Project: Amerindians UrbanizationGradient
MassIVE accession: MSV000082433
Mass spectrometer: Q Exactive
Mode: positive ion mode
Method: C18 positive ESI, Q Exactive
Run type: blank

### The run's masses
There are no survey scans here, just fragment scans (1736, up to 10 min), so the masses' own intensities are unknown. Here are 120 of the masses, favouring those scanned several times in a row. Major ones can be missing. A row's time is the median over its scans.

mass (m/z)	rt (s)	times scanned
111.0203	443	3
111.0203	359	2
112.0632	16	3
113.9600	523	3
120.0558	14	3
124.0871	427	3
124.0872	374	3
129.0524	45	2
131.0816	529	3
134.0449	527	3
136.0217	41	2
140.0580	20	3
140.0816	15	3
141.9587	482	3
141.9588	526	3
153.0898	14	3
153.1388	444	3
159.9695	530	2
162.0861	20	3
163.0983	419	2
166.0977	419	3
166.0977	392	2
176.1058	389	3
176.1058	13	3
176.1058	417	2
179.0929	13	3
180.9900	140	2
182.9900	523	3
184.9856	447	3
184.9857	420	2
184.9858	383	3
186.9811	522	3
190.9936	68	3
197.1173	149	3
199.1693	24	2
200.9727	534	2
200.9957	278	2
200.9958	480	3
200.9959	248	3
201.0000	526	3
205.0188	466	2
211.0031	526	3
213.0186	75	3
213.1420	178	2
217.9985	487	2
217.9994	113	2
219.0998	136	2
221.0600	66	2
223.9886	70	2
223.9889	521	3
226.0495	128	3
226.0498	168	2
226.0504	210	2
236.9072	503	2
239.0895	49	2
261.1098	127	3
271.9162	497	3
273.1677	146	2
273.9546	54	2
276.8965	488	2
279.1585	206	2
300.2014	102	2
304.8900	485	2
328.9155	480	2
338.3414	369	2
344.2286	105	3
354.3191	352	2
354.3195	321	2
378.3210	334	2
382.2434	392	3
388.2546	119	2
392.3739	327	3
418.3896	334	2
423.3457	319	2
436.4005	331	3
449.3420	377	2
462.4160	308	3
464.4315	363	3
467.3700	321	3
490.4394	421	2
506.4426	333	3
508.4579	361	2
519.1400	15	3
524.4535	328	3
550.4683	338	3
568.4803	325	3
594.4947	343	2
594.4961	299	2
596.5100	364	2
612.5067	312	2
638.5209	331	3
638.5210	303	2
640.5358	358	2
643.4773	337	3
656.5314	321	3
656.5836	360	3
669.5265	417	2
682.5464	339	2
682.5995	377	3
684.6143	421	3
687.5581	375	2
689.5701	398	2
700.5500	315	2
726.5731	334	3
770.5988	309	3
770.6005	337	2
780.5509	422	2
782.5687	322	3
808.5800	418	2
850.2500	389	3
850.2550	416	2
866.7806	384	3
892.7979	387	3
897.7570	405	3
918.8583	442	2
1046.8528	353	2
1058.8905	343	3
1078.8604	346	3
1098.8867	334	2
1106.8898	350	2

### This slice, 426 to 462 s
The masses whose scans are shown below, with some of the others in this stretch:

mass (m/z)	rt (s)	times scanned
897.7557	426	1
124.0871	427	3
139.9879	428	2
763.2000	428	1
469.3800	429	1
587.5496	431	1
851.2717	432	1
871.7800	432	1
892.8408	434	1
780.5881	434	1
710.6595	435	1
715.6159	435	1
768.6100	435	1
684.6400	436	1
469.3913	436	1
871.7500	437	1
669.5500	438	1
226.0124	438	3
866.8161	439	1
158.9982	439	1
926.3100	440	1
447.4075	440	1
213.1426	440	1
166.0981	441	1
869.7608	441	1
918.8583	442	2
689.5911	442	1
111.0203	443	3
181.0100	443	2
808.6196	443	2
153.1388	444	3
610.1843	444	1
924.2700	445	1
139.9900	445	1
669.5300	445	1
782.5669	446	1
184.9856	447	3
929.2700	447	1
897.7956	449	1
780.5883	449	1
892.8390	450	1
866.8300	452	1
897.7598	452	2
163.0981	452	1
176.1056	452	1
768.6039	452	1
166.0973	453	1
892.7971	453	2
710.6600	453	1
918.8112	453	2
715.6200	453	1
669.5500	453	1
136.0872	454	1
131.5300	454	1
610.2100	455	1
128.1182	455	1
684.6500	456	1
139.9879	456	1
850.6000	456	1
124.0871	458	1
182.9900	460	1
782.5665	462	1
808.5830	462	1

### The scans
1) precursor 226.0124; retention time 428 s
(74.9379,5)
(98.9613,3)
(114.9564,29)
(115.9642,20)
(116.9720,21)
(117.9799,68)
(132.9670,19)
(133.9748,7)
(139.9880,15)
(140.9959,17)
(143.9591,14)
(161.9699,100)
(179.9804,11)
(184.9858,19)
Likely inorganic or metal-containing ion.

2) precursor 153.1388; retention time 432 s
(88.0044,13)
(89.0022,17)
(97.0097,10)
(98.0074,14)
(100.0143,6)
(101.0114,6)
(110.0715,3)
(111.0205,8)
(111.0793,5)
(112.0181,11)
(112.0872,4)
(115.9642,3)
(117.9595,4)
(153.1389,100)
Ion formula probably C9H17N2+. This ion alone may not settle the call.

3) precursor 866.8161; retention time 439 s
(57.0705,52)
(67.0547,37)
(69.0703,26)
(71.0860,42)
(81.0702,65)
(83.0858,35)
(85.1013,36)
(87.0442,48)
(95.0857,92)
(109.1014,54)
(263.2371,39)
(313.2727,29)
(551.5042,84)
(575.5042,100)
Fragments with one fitting formula: 109.1014 C8H13+, 87.0442 C4H7O2+, 85.1013 C6H13+, 83.0858 C6H11+, 81.0702 C6H9+, 71.0860 C5H11+, 69.0703 C5H9+, 67.0547 C5H7+, 57.0705 C4H9+. Formula: undetermined. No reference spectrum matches.

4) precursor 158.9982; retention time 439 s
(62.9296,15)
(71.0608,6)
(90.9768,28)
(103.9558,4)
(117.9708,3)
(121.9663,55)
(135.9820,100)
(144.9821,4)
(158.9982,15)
Likely inorganic or metal-containing ion.

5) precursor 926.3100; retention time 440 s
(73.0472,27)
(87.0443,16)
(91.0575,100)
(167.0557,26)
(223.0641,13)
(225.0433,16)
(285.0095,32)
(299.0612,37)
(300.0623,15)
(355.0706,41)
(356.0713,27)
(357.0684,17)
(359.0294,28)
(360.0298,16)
Fragments with one fitting formula: 87.0443 C4H7O2+. Formula: undetermined. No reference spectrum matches.

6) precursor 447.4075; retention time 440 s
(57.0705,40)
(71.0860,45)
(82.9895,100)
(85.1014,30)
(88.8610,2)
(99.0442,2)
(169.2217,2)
Fragments with one fitting formula: 85.1014 C6H13+, 71.0860 C5H11+, 57.0705 C4H9+. Formula: undetermined. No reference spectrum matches.

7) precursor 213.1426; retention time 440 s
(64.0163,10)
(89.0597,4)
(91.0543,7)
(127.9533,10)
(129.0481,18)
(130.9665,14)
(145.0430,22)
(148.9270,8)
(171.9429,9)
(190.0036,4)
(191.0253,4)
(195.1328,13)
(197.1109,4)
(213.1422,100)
Neutral losses: H2O to 195.1328. Formula: undetermined. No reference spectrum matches.

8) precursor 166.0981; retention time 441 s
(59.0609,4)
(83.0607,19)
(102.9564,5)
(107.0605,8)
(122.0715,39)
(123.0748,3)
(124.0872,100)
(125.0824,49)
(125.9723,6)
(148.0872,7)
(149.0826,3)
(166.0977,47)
Likely formula C8H11N3O ([M+H]+, ion C8H12N3O+).
Fragment ions: 166.0977 C8H12N3O+ (precursor) | 148.0872 C8H10N3+ loss of H2O | 124.0872 C6H10N3+ loss of C2H2O | 122.0715 C6H8N3+ loss of C2H4O | 107.0605 C6H7N2+ loss of C2H5NO | 83.0607 C4H7N2+ loss of C4H5NO | 59.0609 C2H7N2+
Possible structures for C8H11N3O [M+H]+ (probability): N-[(2-methylpyrimidin-4-yl)methyl]acetamide, CC(=O)NCc1ccnc(C)n1: 0.05 | CC(=O)Cc1cnc(C)nc1N (in silico): 0.05 | Cc1ncc(CCC=O)c(N)n1 (in silico): 0.03 | none of these: 0.87

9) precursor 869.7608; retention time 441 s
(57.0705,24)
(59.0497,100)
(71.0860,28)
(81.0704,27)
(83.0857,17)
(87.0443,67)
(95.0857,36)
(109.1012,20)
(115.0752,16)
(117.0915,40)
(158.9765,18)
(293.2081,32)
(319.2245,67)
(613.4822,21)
Ion formula probably C56H101O6+.
Fragment ions: 613.4822 C39H65O5+ | 319.2245 C20H31O3+ | 117.0915 C6H13O2+ | 115.0752 C6H11O2+ | 109.1012 C8H13+ | 95.0857 C7H11+ | 87.0443 C4H7O2+ | 83.0857 C6H11+ | 81.0704 C6H9+ | 71.0860 C5H11+ | 59.0497 C3H7O+ | 57.0705 C4H9+

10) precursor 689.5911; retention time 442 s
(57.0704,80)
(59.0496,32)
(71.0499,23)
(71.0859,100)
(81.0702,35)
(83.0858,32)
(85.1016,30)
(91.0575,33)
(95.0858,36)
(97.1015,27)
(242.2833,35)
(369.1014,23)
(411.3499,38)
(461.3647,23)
Fragments with one fitting formula: 97.1015 C7H13+, 95.0858 C7H11+, 85.1016 C6H13+, 83.0858 C6H11+, 81.0702 C6H9+, 71.0859 C5H11+, 59.0496 C3H7O+, 57.0704 C4H9+. Formula: undetermined. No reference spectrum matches.

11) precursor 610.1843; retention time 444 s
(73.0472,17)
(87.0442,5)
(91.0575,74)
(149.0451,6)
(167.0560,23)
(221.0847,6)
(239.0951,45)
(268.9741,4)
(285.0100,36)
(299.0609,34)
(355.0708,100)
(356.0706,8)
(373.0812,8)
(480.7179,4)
Likely siloxane background ion.

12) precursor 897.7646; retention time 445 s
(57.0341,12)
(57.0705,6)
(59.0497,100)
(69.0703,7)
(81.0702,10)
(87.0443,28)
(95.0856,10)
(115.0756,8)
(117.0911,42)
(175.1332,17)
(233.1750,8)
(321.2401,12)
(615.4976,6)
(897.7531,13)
Fragments with one fitting formula: 87.0443 C4H7O2+, 81.0702 C6H9+, 69.0703 C5H9+, 59.0497 C3H7O+, 57.0705 C4H9+, 57.0341 C3H5O+. Formula: undetermined. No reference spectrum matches.

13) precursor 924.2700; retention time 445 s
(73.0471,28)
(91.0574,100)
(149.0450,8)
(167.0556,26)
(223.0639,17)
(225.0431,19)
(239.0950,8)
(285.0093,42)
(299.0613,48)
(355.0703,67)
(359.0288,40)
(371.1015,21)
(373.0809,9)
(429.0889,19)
Likely siloxane background ion.

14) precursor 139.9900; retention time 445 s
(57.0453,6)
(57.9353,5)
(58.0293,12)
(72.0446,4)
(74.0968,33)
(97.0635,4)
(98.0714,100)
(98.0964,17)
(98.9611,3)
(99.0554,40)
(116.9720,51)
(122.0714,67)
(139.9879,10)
Formula: undetermined. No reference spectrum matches.

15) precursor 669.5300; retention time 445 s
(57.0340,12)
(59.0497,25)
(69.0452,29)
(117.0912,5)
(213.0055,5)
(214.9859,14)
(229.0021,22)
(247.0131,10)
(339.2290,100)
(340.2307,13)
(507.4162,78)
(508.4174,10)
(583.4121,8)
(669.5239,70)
Fragments with one fitting formula: 69.0452 C3H5N2+, 59.0497 C3H7O+, 57.0340 C3H5O+. Formula: undetermined. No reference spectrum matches.

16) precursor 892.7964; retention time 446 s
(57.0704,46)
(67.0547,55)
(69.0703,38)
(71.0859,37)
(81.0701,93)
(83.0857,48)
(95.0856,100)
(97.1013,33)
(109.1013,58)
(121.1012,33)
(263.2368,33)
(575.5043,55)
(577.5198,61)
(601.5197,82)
Tentatively CCCCCC=CCC=CCCCCCCCC(=O)OCC(CO)OC(=O)CCCCCCCC(CCCCCCCCC)OC(=O)CCCCCCCCCCCCCCC or a related isomer (C55H102O7, [M+NH4]+).
Fragment ions: 577.5198 C37H69O4+ | 575.5043 C37H67O4+ | 263.2368 C18H31O+ | 121.1012 C9H13+ | 109.1013 C8H13+ | 97.1013 C7H13+ | 95.0856 C7H11+ | 83.0857 C6H11+ | 81.0701 C6H9+ | 71.0859 C5H11+ | 69.0703 C5H9+ | 67.0547 C5H7+ | 57.0704 C4H9+

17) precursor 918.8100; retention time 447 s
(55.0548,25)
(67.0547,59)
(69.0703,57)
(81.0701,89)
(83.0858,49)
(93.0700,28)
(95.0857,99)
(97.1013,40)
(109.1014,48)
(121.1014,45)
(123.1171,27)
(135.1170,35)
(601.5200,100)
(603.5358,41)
Ion formula probably C57H108NO7+.
Fragment ions: 603.5358 C39H71O4+ | 601.5200 C39H69O4+ | 135.1170 C10H15+ | 123.1171 C9H15+ | 121.1014 C9H13+ | 109.1014 C8H13+ | 97.1013 C7H13+ | 95.0857 C7H11+ | 93.0700 C7H9+ | 83.0858 C6H11+ | 81.0701 C6H9+ | 69.0703 C5H9+ | 67.0547 C5H7+ | 55.0548 C4H7+

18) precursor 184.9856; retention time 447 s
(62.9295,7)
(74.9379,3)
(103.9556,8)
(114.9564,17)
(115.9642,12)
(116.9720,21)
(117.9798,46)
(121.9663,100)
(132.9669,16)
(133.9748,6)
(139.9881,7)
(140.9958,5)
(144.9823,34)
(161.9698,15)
Likely inorganic or metal-containing ion.

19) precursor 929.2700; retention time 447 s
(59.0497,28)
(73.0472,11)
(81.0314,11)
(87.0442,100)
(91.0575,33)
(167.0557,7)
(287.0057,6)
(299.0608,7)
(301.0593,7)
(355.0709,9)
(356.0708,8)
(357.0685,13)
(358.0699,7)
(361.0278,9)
Fragments with one fitting formula: 87.0442 C4H7O2+, 59.0497 C3H7O+. Formula: undetermined. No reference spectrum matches.

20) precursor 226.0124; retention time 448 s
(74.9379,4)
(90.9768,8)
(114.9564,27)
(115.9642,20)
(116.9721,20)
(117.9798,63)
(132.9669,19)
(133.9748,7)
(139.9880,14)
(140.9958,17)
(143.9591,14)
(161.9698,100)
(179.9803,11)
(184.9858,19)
Likely inorganic or metal-containing ion.

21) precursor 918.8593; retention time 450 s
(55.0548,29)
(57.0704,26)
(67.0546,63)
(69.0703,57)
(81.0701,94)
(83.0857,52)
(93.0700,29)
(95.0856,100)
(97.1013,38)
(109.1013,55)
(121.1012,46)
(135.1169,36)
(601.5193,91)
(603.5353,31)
Fragments with one fitting formula: 97.1013 C7H13+, 93.0700 C7H9+, 83.0857 C6H11+, 81.0701 C6H9+, 69.0703 C5H9+, 67.0546 C5H7+, 57.0704 C4H9+, 55.0548 C4H7+. Formula: undetermined. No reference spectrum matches.

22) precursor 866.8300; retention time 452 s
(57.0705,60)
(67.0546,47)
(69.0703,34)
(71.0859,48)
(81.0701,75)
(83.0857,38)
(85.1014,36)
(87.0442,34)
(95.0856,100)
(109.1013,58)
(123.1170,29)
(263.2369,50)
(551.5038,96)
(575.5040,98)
Fragments with one fitting formula: 87.0442 C4H7O2+, 85.1014 C6H13+, 83.0857 C6H11+, 81.0701 C6H9+, 71.0859 C5H11+, 69.0703 C5H9+, 67.0546 C5H7+, 57.0705 C4H9+. Formula: undetermined. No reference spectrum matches.

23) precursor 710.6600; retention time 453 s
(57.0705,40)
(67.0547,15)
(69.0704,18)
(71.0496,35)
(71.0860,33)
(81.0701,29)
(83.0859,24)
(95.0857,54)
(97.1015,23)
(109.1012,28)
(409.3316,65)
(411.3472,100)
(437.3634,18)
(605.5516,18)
Fragments with one fitting formula: 97.1015 C7H13+, 83.0859 C6H11+, 81.0701 C6H9+, 71.0860 C5H11+, 69.0704 C5H9+, 67.0547 C5H7+, 57.0705 C4H9+. Formula: undetermined. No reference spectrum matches.

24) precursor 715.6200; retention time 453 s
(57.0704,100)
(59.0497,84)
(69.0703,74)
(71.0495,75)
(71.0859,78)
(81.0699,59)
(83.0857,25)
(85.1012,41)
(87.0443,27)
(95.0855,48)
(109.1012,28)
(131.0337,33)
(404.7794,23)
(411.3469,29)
Fragments with one fitting formula: 87.0443 C4H7O2+, 85.1012 C6H13+, 83.0857 C6H11+, 71.0859 C5H11+, 69.0703 C5H9+, 59.0497 C3H7O+, 57.0704 C4H9+. Tentative formulas, best first: C46H83O5+ 0.13. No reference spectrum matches.

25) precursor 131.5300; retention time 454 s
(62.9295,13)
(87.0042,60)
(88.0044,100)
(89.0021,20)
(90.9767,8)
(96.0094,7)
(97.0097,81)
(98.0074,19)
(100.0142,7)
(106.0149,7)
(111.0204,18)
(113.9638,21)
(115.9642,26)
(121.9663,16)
Formula: undetermined. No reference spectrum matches.

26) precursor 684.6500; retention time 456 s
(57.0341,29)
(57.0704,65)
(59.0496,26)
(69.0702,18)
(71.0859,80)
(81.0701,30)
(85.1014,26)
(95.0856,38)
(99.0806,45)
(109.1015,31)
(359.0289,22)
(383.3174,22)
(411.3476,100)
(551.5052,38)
Ion formula probably C42H86NO5+.
Fragment ions: 109.1015 C8H13+ | 99.0806 C6H11O+ | 95.0856 C7H11+ | 85.1014 C6H13+ | 81.0701 C6H9+ | 71.0859 C5H11+ | 69.0702 C5H9+ | 59.0496 C3H7O+ | 57.0704 C4H9+ | 57.0341 C3H5O+

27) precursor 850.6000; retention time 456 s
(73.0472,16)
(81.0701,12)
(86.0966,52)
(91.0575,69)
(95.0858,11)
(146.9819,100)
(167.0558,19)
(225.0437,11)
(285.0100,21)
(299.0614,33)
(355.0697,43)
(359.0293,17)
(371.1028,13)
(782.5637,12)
Fragments with one fitting formula: 95.0858 C7H11+, 86.0966 C5H12N+, 81.0701 C6H9+. Often a marker: 86.0966 (leucine or isoleucine immonium); isomers are possible. Formula: undetermined. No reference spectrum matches.

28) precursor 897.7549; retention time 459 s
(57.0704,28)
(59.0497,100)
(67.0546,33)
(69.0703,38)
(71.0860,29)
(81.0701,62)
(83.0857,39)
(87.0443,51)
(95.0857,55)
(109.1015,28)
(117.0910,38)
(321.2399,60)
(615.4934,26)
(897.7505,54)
Ion formula probably C55H102NaO7+.
Fragment ions: 897.7505 C55H102NaO7+ (precursor) | 117.0910 C6H13O2+ | 109.1015 C8H13+ | 95.0857 C7H11+ | 87.0443 C4H7O2+ | 83.0857 C6H11+ | 81.0701 C6H9+ | 71.0860 C5H11+ | 69.0703 C5H9+ | 67.0546 C5H7+ | 59.0497 C3H7O+ | 57.0704 C4H9+

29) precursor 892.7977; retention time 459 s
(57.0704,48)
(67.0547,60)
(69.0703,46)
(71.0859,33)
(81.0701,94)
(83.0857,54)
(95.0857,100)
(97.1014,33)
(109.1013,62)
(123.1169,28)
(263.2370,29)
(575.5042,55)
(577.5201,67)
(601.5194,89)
Tentatively CCCCCC=CCC=CCCCCCCCC(=O)OCC(CO)OC(=O)CCCCCCCC(CCCCCCCCC)OC(=O)CCCCCCCCCCCCCCC or a related isomer (C55H102O7, [M+NH4]+).
Fragment ions: 577.5201 C37H69O4+ | 575.5042 C37H67O4+ | 263.2370 C18H31O+ | 123.1169 C9H15+ | 109.1013 C8H13+ | 97.1014 C7H13+ | 95.0857 C7H11+ | 83.0857 C6H11+ | 81.0701 C6H9+ | 71.0859 C5H11+ | 69.0703 C5H9+ | 67.0547 C5H7+ | 57.0704 C4H9+

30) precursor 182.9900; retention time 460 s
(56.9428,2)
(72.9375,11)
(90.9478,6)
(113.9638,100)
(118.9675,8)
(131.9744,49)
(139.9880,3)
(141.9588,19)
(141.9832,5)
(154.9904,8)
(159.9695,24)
Likely inorganic or metal-containing ion.

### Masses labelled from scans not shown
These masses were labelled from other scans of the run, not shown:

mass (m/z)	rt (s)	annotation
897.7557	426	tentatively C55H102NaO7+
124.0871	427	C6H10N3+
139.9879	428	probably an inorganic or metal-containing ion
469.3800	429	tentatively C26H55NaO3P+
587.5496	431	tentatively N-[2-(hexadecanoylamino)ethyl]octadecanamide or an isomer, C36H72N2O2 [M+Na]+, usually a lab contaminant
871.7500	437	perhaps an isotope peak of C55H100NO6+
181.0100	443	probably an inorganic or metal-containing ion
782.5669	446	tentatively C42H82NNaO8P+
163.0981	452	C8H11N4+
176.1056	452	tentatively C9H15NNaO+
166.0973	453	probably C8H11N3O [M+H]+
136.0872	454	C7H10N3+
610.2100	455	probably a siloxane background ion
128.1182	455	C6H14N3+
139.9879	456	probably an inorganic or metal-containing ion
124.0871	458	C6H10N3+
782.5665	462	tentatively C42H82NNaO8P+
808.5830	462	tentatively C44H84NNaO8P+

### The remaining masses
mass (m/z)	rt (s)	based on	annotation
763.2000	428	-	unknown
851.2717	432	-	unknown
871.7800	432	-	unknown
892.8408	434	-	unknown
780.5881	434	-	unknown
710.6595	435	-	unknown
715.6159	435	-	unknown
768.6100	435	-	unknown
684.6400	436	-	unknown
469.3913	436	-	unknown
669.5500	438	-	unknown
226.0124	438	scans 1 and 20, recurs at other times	probably an inorganic or metal-containing ion (perhaps background, or a peak's tail)
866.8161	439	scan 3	unknown
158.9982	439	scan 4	probably an inorganic or metal-containing ion
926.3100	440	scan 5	unknown
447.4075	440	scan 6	unknown
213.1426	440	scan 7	unknown
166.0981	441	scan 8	probably C8H11N3O [M+H]+
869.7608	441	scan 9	tentatively C56H101O6+
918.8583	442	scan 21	unknown
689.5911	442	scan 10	unknown
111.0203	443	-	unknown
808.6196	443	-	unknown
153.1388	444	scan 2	tentatively C9H17N2+
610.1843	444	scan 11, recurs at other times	probably a siloxane background ion (perhaps background, or a peak's tail)
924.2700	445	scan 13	probably a siloxane background ion
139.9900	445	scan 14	unknown
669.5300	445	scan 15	unknown
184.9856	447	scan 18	probably an inorganic or metal-containing ion
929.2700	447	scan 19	unknown
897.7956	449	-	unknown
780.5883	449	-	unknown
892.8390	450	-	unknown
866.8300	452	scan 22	unknown
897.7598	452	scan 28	tentatively C55H102NaO7+
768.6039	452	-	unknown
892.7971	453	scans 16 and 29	tentatively CCCCCC=CCC=CCCCCCCCC(=O)OCC(CO)OC(=O)CCCCCCCC(CCCCCCCCC)OC(=O)CCCCCCCCCCCCCCC or an isomer, C55H102O7 [M+NH4]+
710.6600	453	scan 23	unknown
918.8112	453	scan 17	tentatively C57H108NO7+
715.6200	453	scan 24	unknown
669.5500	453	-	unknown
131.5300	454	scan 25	unknown
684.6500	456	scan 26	tentatively C42H86NO5+
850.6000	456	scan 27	unknown
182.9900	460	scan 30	probably an inorganic or metal-containing ion